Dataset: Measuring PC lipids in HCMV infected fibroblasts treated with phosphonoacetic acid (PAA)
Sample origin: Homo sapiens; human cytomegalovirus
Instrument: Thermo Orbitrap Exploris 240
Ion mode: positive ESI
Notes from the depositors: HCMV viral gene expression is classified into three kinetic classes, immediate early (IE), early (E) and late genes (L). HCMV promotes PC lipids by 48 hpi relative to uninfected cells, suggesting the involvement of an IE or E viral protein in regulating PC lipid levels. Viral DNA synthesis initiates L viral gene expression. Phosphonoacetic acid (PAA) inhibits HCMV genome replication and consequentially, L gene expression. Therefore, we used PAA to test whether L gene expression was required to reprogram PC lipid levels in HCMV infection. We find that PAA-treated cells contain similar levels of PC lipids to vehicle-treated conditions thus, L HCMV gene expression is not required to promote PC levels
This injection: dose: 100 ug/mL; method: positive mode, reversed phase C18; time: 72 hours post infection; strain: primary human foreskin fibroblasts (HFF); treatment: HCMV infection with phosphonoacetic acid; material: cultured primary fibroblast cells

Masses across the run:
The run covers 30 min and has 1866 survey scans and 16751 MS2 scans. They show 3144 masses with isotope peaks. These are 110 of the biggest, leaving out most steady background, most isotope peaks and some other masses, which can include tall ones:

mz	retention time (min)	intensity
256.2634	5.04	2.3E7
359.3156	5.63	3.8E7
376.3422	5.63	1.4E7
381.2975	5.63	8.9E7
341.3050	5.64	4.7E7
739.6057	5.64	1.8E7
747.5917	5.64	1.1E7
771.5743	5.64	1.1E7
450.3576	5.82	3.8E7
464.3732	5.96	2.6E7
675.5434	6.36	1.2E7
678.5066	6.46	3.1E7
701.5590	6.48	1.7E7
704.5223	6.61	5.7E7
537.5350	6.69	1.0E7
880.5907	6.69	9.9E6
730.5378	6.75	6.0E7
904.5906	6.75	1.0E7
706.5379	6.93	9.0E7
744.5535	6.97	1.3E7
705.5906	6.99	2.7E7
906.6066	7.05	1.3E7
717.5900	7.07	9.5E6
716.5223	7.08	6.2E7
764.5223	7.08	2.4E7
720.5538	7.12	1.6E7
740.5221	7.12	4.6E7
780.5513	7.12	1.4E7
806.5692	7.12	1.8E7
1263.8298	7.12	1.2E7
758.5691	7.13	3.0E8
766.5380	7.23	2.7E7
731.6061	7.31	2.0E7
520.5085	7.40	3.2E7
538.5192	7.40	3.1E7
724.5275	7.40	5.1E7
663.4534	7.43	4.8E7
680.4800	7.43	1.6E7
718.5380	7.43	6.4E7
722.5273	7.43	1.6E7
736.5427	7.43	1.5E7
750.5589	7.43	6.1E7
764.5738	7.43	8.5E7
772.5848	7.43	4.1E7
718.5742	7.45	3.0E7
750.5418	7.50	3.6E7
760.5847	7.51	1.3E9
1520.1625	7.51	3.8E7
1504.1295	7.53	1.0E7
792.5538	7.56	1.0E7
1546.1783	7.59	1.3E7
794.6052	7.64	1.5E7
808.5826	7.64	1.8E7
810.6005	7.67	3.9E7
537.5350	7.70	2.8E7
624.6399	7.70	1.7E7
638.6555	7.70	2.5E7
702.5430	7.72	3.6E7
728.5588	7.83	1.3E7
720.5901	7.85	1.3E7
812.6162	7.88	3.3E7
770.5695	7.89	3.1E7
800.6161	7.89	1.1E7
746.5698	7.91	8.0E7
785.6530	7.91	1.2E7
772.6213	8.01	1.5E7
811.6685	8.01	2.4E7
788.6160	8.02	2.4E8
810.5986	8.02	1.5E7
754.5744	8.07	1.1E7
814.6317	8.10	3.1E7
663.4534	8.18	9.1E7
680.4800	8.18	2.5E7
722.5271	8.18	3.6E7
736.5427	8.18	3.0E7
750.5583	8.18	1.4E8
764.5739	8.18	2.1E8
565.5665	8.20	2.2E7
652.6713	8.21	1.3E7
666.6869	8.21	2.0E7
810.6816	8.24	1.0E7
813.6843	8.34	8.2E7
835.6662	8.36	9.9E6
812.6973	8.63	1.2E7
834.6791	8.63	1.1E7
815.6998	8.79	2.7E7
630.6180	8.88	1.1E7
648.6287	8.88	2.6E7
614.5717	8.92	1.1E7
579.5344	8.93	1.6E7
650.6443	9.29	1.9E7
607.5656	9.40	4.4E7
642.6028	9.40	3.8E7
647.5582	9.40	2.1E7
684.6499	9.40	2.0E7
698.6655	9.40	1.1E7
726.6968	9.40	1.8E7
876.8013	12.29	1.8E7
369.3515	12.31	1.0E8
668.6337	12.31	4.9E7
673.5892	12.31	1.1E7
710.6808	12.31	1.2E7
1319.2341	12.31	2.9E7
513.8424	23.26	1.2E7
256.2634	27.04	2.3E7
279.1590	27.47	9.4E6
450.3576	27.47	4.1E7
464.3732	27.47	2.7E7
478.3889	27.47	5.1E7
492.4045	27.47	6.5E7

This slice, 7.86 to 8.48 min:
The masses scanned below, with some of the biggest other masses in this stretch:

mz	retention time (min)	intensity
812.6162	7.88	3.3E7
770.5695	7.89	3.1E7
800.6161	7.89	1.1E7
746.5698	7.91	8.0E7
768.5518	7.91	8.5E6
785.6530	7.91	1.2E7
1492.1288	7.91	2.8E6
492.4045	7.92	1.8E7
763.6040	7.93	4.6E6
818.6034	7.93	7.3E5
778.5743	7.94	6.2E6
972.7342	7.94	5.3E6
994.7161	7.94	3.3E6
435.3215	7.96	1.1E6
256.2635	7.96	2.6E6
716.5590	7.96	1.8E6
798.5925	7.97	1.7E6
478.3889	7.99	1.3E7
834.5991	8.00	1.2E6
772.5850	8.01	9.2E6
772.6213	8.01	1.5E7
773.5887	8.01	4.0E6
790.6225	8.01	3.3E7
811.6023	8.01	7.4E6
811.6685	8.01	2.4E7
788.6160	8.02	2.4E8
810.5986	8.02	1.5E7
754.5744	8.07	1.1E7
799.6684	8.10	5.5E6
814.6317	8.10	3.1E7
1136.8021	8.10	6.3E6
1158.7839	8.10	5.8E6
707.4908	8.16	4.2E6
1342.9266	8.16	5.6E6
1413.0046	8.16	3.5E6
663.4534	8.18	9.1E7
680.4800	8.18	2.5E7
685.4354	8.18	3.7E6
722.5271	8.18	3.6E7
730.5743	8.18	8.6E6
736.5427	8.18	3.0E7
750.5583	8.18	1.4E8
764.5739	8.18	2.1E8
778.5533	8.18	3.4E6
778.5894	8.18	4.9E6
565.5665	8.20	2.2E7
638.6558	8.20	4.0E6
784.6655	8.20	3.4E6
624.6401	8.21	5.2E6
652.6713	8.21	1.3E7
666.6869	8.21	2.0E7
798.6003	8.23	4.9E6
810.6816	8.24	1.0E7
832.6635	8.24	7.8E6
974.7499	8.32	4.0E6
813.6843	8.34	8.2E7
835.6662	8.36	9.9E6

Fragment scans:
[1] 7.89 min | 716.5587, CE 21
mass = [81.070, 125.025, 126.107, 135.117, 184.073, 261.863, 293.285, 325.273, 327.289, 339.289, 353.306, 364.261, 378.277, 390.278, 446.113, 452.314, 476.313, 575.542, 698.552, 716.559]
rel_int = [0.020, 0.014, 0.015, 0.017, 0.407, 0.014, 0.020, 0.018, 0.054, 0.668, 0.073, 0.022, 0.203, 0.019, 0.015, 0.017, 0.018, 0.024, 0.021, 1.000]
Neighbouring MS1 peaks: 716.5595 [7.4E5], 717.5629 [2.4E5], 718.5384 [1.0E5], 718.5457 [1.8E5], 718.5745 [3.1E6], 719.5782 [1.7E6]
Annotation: Lipid: PC O-32:2 (C40H78NO7P, [M+H]+).
Assigned peaks:
- 716.559 C40H79NO7P+ (precursor)
- 378.277 C19H41NO4P+
- 353.306 C22H41O3+
- 339.289 C21H39O3+
- 327.289 C20H39O3+
- 184.073 C5H15NO4P+

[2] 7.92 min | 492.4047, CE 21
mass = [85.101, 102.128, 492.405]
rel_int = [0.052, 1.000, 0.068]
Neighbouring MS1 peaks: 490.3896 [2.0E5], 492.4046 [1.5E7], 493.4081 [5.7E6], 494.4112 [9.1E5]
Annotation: Tentative composition C30H54NO4+. A better scan would help confirm this.
Assigned peaks:
- 492.405 C30H54NO4+ (precursor)
- 85.101 C6H13+

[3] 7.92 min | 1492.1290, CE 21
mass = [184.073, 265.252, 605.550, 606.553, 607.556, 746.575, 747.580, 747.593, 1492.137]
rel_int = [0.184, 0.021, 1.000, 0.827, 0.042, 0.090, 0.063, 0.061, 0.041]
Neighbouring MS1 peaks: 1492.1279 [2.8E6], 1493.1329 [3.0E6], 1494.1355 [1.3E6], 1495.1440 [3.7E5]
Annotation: Tentative composition C82H161N2O16P2+. Another ion of the same compound would help confirm this. Much of the strong signal is not assigned to this ion.

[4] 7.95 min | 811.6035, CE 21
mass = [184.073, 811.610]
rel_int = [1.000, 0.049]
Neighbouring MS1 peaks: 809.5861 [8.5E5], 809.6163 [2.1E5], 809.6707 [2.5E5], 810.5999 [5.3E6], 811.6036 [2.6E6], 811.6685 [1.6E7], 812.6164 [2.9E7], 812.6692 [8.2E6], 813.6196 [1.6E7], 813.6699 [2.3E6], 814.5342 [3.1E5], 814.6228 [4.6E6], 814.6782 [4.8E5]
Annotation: Lipid PC 38:4 (C46H84NO8P, [M+H]+); chains and positions are not fixed. What was isolated is the M+1 isotope of that ion. The spectrum may be mixed.

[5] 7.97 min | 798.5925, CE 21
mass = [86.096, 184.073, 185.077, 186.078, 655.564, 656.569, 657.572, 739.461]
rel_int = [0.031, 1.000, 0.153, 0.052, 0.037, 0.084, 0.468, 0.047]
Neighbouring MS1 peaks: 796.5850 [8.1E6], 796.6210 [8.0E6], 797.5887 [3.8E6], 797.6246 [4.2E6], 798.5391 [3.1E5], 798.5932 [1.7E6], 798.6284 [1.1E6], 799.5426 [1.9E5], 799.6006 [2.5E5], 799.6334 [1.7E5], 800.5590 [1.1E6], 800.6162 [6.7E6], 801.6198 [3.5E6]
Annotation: Tentative composition C45H83NO8P+. What was isolated is the M+2 isotope of that ion.

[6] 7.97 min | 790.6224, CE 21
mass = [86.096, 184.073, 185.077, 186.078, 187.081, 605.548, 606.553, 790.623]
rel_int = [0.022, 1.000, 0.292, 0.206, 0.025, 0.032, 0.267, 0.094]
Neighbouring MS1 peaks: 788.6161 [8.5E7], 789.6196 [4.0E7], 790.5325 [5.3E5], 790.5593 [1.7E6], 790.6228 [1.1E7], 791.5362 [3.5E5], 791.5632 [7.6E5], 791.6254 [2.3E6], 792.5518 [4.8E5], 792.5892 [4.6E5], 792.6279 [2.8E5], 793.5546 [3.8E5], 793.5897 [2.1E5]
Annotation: Probably PC 36:1, C44H86NO8P, as [M+H]+. What was isolated is the M+2 isotope of that ion.

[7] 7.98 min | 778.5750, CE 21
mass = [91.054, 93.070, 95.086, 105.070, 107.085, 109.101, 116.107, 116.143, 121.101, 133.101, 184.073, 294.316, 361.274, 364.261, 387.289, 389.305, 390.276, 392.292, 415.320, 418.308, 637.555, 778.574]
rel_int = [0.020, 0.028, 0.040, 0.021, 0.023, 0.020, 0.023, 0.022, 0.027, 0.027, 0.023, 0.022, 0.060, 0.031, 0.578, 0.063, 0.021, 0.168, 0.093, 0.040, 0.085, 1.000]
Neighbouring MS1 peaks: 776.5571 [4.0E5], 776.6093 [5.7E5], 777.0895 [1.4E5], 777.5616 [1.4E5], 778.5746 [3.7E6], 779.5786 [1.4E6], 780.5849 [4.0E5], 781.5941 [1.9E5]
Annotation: A weak lead: PE O-40:6, C45H80NO7P, [M+H]+.
Assigned peaks:
- 778.574 C45H81NO7P+ (precursor)
- 637.555 C43H73O3+ (loss of C2H8NO4P)
- 418.308 C22H45NO4P+
- 415.320 C27H43O3+
- 392.292 C20H43NO4P+
- 389.305 C25H41O3+
- 387.289 C25H39O3+
- 364.261 C18H39NO4P+
- 361.274 C23H37O3+
- 184.073 C5H15NO4P+
- 133.101 C10H13+
- 121.101 C9H13+
- 116.107 C6H14NO+
- 95.086 C7H11+
- 93.070 C7H9+

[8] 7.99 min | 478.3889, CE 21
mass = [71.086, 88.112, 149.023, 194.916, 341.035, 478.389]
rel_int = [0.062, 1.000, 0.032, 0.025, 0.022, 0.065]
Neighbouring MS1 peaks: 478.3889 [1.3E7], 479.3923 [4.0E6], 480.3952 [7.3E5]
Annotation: Tentative composition C29H52NO4+.
Assigned peaks:
- 478.389 C29H52NO4+ (precursor)
- 88.112 C5H14N+
- 71.086 C5H11+

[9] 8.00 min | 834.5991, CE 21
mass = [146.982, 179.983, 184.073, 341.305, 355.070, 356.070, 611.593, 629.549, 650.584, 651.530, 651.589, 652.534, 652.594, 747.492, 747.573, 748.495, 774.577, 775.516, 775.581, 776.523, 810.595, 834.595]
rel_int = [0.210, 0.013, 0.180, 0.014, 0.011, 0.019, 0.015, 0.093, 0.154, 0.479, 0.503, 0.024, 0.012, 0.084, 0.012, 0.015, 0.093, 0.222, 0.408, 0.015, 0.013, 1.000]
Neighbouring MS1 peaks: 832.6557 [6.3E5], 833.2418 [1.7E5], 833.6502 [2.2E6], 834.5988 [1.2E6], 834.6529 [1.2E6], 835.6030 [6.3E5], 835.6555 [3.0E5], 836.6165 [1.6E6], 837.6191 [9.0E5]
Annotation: Probably PC 38:3, C46H86NO8P, as [M+Na]+. Another ion of the same compound would help confirm this. The spectrum may be mixed.
Assigned peaks:
- 834.595 C46H86NNaO8P+ (precursor)
- 774.577 C44H82NNaO6P+ (loss of C2H4O2)
- 747.492 C41H73NaO8P+ (loss of C5H13N)
- 651.589 C39H80NaO5+ (loss of C7H6NO3P)
- 651.530 C41H72NaO4+ (loss of C5H14NO4P)
- 146.982 C2H5NaO4P+

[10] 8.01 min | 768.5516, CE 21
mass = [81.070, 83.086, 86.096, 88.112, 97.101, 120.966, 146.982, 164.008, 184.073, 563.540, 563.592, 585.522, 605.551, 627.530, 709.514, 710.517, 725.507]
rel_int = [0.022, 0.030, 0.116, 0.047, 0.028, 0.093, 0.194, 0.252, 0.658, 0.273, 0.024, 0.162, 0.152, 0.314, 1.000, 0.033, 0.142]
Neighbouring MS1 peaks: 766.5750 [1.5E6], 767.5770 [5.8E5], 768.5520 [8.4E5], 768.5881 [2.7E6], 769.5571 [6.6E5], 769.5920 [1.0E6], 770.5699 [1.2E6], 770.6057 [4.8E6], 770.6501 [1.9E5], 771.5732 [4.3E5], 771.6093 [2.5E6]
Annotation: Tentative composition C41H80NNaO8P+. Likely class: Glycerophospholipids. Another ion of the same compound would help confirm this. The spectrum may be mixed.
Assigned peaks:
- 725.507 C39H75NaO8P+ (loss of C2H5N)
- 709.514 C39H75NaO7P+ (loss of C2H5NO)
- 605.551 C39H73O4+ (loss of C2H7NNaO4P)
- 585.522 C37H70NaO3+ (loss of C4H10NO5P)
- 563.540 C37H71O3+
- 164.008 C2H8NNaO4P+
- 146.982 C2H5NaO4P+
- 88.112 C5H14N+
- 86.096 C5H12N+

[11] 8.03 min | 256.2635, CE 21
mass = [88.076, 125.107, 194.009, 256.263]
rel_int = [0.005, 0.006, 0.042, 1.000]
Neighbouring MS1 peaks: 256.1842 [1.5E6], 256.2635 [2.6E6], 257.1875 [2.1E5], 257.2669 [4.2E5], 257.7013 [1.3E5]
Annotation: Tentative composition C16H34NO+. A better scan would help confirm this.

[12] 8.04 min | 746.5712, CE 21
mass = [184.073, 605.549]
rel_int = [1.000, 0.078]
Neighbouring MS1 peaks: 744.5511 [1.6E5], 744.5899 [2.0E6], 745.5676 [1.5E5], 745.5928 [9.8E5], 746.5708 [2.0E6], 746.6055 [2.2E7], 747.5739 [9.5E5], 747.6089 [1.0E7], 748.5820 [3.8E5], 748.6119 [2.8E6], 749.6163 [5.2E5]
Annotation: Tentative composition C41H81NO8P+. Likely class: Glycerophospholipids. The spectrum may be mixed.
Assigned peaks:
- 605.549 C39H73O4+ (loss of C2H8NO4P)
- 184.073 C5H15NO4P+

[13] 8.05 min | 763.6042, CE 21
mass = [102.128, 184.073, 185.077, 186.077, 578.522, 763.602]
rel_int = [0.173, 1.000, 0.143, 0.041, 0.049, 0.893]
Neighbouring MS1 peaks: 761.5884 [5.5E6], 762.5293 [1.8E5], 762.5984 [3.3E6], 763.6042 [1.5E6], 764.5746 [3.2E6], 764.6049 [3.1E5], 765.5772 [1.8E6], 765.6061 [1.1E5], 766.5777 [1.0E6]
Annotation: A weak lead: PC 34:0, C42H84NO8P, [M+H]+. What was isolated is the M+1 isotope of that ion.

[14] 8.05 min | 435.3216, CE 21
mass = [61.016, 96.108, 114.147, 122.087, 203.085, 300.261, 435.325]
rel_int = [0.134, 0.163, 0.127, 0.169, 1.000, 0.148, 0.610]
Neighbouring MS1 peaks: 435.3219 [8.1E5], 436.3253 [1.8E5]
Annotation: Tentative formulas, best first: C25H43N2O4+ 0.48.

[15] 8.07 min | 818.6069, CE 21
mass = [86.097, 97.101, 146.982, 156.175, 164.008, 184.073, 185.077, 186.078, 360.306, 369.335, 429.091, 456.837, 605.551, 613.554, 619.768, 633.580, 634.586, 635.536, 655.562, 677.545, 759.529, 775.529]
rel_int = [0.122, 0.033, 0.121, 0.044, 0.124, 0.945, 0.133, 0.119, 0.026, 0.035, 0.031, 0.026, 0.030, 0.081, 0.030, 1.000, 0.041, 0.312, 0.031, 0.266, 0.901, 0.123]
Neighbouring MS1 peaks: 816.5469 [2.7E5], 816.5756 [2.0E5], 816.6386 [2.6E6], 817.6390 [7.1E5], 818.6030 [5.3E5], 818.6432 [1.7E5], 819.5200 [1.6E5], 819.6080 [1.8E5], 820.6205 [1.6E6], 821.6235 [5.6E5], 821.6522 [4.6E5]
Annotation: Tentative composition C48H85NO7P+. The call may need more than this one scan.
Assigned peaks:
- 635.536 C36H76O6P+ (loss of C12H9NO)
- 633.580 C41H77O4+ (loss of C7H8NO3P)
- 613.554 C41H73O3+
- 184.073 C5H15NO4P+
- 156.175 C10H22N+
- 86.097 C5H12N+

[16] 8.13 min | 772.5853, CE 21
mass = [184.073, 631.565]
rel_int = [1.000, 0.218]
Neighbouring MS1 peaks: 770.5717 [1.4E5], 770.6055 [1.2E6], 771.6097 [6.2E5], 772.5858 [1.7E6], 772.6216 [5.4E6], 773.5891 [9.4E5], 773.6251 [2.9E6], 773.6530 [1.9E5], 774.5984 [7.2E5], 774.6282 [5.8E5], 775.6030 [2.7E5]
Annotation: Ion formula C43H83NO8P+; adduct and structure open. Likely class: Glycerophospholipids.
Assigned peaks:
- 631.565 C41H75O4+ (loss of C2H8NO4P)
- 184.073 C5H15NO4P+

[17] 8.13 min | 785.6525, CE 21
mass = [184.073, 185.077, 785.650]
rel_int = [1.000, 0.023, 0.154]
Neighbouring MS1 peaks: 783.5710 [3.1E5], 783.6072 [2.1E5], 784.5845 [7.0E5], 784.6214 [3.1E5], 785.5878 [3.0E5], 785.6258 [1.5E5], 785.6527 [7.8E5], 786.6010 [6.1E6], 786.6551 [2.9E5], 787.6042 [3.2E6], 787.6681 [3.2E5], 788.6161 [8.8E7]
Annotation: Fragments are those of a sphingomyelin. Mass fits SM 40:2;O2, C45H89N2O6P, as [M+H]+.
Assigned peaks:
- 785.650 C45H90N2O6P+ (precursor)
- 184.073 C5H15NO4P+

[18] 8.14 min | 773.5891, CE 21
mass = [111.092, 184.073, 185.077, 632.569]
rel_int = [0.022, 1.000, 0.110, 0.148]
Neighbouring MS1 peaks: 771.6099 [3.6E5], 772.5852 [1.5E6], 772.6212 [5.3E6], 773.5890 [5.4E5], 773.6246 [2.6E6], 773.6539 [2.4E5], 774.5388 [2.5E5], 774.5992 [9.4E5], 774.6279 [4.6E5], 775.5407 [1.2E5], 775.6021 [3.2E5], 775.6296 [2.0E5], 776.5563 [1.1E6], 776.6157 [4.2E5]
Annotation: Ion formula C43H83NO8P+; adduct and structure open. Likely class: Glycerophospholipids. What was isolated is the M+1 isotope of that ion. The spectrum may be mixed.

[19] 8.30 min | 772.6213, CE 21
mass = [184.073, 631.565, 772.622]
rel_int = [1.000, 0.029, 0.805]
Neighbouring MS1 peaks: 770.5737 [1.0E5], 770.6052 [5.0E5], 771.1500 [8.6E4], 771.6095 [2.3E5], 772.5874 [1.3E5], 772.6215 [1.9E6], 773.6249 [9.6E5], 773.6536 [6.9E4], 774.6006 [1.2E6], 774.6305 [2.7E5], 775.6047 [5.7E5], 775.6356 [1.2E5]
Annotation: Likely formula C44H86NO7P ([M+H]+, ion C44H87NO7P+). Likely class: Glycerophospholipids.
Assigned peaks:
- 772.622 C44H87NO7P+ (precursor)
- 184.073 C5H15NO4P+

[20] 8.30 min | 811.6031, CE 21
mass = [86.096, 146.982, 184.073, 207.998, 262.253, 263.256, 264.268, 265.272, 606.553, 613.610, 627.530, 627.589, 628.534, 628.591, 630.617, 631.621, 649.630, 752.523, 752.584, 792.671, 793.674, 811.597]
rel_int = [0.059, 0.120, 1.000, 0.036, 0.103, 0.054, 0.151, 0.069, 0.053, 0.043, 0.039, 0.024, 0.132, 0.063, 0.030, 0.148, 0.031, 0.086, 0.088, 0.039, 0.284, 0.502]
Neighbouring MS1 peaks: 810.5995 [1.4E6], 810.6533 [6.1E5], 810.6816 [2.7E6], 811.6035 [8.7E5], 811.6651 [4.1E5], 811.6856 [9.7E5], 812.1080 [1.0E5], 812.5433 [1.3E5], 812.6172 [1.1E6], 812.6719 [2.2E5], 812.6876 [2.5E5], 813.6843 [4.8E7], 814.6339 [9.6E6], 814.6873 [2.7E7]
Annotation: Probably PC 38:4, C46H84NO8P, as [M+H]+. What was isolated is the M+1 isotope of that ion. The spectrum may be mixed.

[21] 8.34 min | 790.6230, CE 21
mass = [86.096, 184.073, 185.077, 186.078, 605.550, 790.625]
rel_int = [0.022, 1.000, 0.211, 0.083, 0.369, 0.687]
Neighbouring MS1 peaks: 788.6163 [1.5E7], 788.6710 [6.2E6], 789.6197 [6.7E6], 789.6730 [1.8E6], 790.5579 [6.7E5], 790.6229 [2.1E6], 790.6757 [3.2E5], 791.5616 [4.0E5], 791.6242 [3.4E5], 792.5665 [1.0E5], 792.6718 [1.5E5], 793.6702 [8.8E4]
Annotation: A weak lead: PC 36:1, C44H86NO8P, [M+H]+. What was isolated is the M+2 isotope of that ion.

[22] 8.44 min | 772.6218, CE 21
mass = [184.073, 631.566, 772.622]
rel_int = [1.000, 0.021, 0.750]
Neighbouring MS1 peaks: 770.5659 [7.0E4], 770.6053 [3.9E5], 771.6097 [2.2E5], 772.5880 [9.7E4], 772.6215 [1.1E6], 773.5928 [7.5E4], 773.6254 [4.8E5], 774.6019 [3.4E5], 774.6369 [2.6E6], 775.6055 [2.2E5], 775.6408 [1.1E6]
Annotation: Lipid: PC O-36:2 (C44H86NO7P, [M+H]+).
Assigned peaks:
- 772.622 C44H87NO7P+ (precursor)
- 184.073 C5H15NO4P+

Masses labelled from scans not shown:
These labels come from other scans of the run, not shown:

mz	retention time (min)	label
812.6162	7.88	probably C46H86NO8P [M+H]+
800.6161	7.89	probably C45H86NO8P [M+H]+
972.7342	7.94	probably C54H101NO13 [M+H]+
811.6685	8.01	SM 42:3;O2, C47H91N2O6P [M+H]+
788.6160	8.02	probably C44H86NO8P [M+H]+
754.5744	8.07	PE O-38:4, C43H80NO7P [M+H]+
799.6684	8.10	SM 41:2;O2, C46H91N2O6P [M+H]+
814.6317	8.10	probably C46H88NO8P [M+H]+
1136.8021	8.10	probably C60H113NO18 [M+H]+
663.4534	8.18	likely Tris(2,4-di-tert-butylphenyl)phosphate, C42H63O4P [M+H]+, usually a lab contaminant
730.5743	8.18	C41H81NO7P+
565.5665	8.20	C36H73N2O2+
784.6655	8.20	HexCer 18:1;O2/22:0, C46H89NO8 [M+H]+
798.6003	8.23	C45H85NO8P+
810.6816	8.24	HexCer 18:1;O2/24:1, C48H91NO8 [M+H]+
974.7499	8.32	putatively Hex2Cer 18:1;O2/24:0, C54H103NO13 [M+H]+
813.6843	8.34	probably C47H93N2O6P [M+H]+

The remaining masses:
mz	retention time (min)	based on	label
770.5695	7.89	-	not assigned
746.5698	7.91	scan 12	tentatively C41H81NO8P+ (the spectrum may be mixed)
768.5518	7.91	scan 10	tentatively C41H80NNaO8P+ (the spectrum may be mixed)
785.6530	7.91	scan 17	SM 40:2;O2, C45H89N2O6P [M+H]+
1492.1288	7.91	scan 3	tentatively C82H161N2O16P2+ (the spectrum may be mixed)
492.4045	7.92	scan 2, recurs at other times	tentatively C30H54NO4+ (perhaps background, or a peak's tail)
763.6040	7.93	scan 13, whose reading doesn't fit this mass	not assigned
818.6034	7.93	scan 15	tentatively C48H85NO7P+
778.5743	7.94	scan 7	tentatively PE O-40:6, C45H80NO7P [M+H]+
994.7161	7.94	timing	probably [M+Na]+ of the molecule that gives 972.7342 (C54H101NO13)
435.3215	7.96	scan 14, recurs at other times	not assigned (perhaps background, or a peak's tail)
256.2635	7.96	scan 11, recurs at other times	tentatively C16H34NO+ (perhaps background, or a peak's tail)
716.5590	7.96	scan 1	PC O-32:2, C40H78NO7P [M+H]+
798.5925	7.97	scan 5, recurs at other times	perhaps an isotope peak of C45H83NO8P+ (perhaps background, or a peak's tail)
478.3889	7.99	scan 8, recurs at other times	tentatively C29H52NO4+ (perhaps background, or a peak's tail)
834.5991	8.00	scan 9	likely PC 38:3, C46H86NO8P [M+Na]+ (the spectrum may be mixed)
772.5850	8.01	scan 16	C43H83NO8P+
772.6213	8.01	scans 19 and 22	PC O-36:2, C44H86NO7P [M+H]+
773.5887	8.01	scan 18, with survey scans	probably an isotope peak of 772.5850
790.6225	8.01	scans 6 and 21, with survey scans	probably an isotope peak of 788.6160
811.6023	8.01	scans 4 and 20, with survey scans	probably an isotope peak of 810.5986
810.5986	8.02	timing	probably [M+Na]+ of the molecule that gives 788.6160 (C44H86NO8P)
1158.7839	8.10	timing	probably [M+Na]+ of the molecule that gives 1136.8021 (C60H113NO18)
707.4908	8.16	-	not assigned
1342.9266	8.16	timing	probably [2M+NH4]+ of the molecule that gives 663.4534 (likely Tris(2,4-di-tert-butylphenyl)phosphate), usually a lab contaminant
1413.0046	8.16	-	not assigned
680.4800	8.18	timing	probably [M+NH4]+ of the molecule that gives 663.4534 (likely Tris(2,4-di-tert-butylphenyl)phosphate), usually a lab contaminant
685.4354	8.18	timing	probably [M+Na]+ of the molecule that gives 663.4534 (likely Tris(2,4-di-tert-butylphenyl)phosphate), usually a lab contaminant
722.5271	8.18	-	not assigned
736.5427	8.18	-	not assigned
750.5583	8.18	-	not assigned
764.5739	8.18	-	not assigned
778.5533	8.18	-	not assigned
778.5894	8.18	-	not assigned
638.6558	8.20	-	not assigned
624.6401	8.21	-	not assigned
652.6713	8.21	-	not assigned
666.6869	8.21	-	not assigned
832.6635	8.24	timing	probably [M+Na]+ of the molecule that gives 810.6816 (HexCer 18:1;O2/24:1)
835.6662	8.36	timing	probably [M+Na]+ of the molecule that gives 813.6843 (C47H93N2O6P)

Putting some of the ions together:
- At 7.94 min, 2 masses probably come from one molecule, C54H101NO13: 972.7342 [M+H]+ and 994.7161 [M+Na]+.
- At 8.02 min, 2 masses probably come from one molecule, C44H86NO8P: 788.6160 [M+H]+ and 810.5986 [M+Na]+.
- At 8.10 min, 2 masses probably come from one molecule, C60H113NO18: 1136.8021 [M+H]+ and 1158.7839 [M+Na]+.
- At 8.18 min, 4 masses probably come from one molecule, likely Tris(2,4-di-tert-butylphenyl)phosphate (C42H63O4P), usually a lab contaminant: 663.4534 [M+H]+, 685.4354 [M+Na]+, 680.4800 [M+NH4]+ and 1342.9266 [2M+NH4]+.
- At 8.24 min, 2 masses probably come from one molecule, HexCer 18:1;O2/24:1 (C48H91NO8): 810.6816 [M+H]+ and 832.6635 [M+Na]+.
- At 8.34 min, 2 masses probably come from one molecule, C47H93N2O6P: 813.6843 [M+H]+ and 835.6662 [M+Na]+.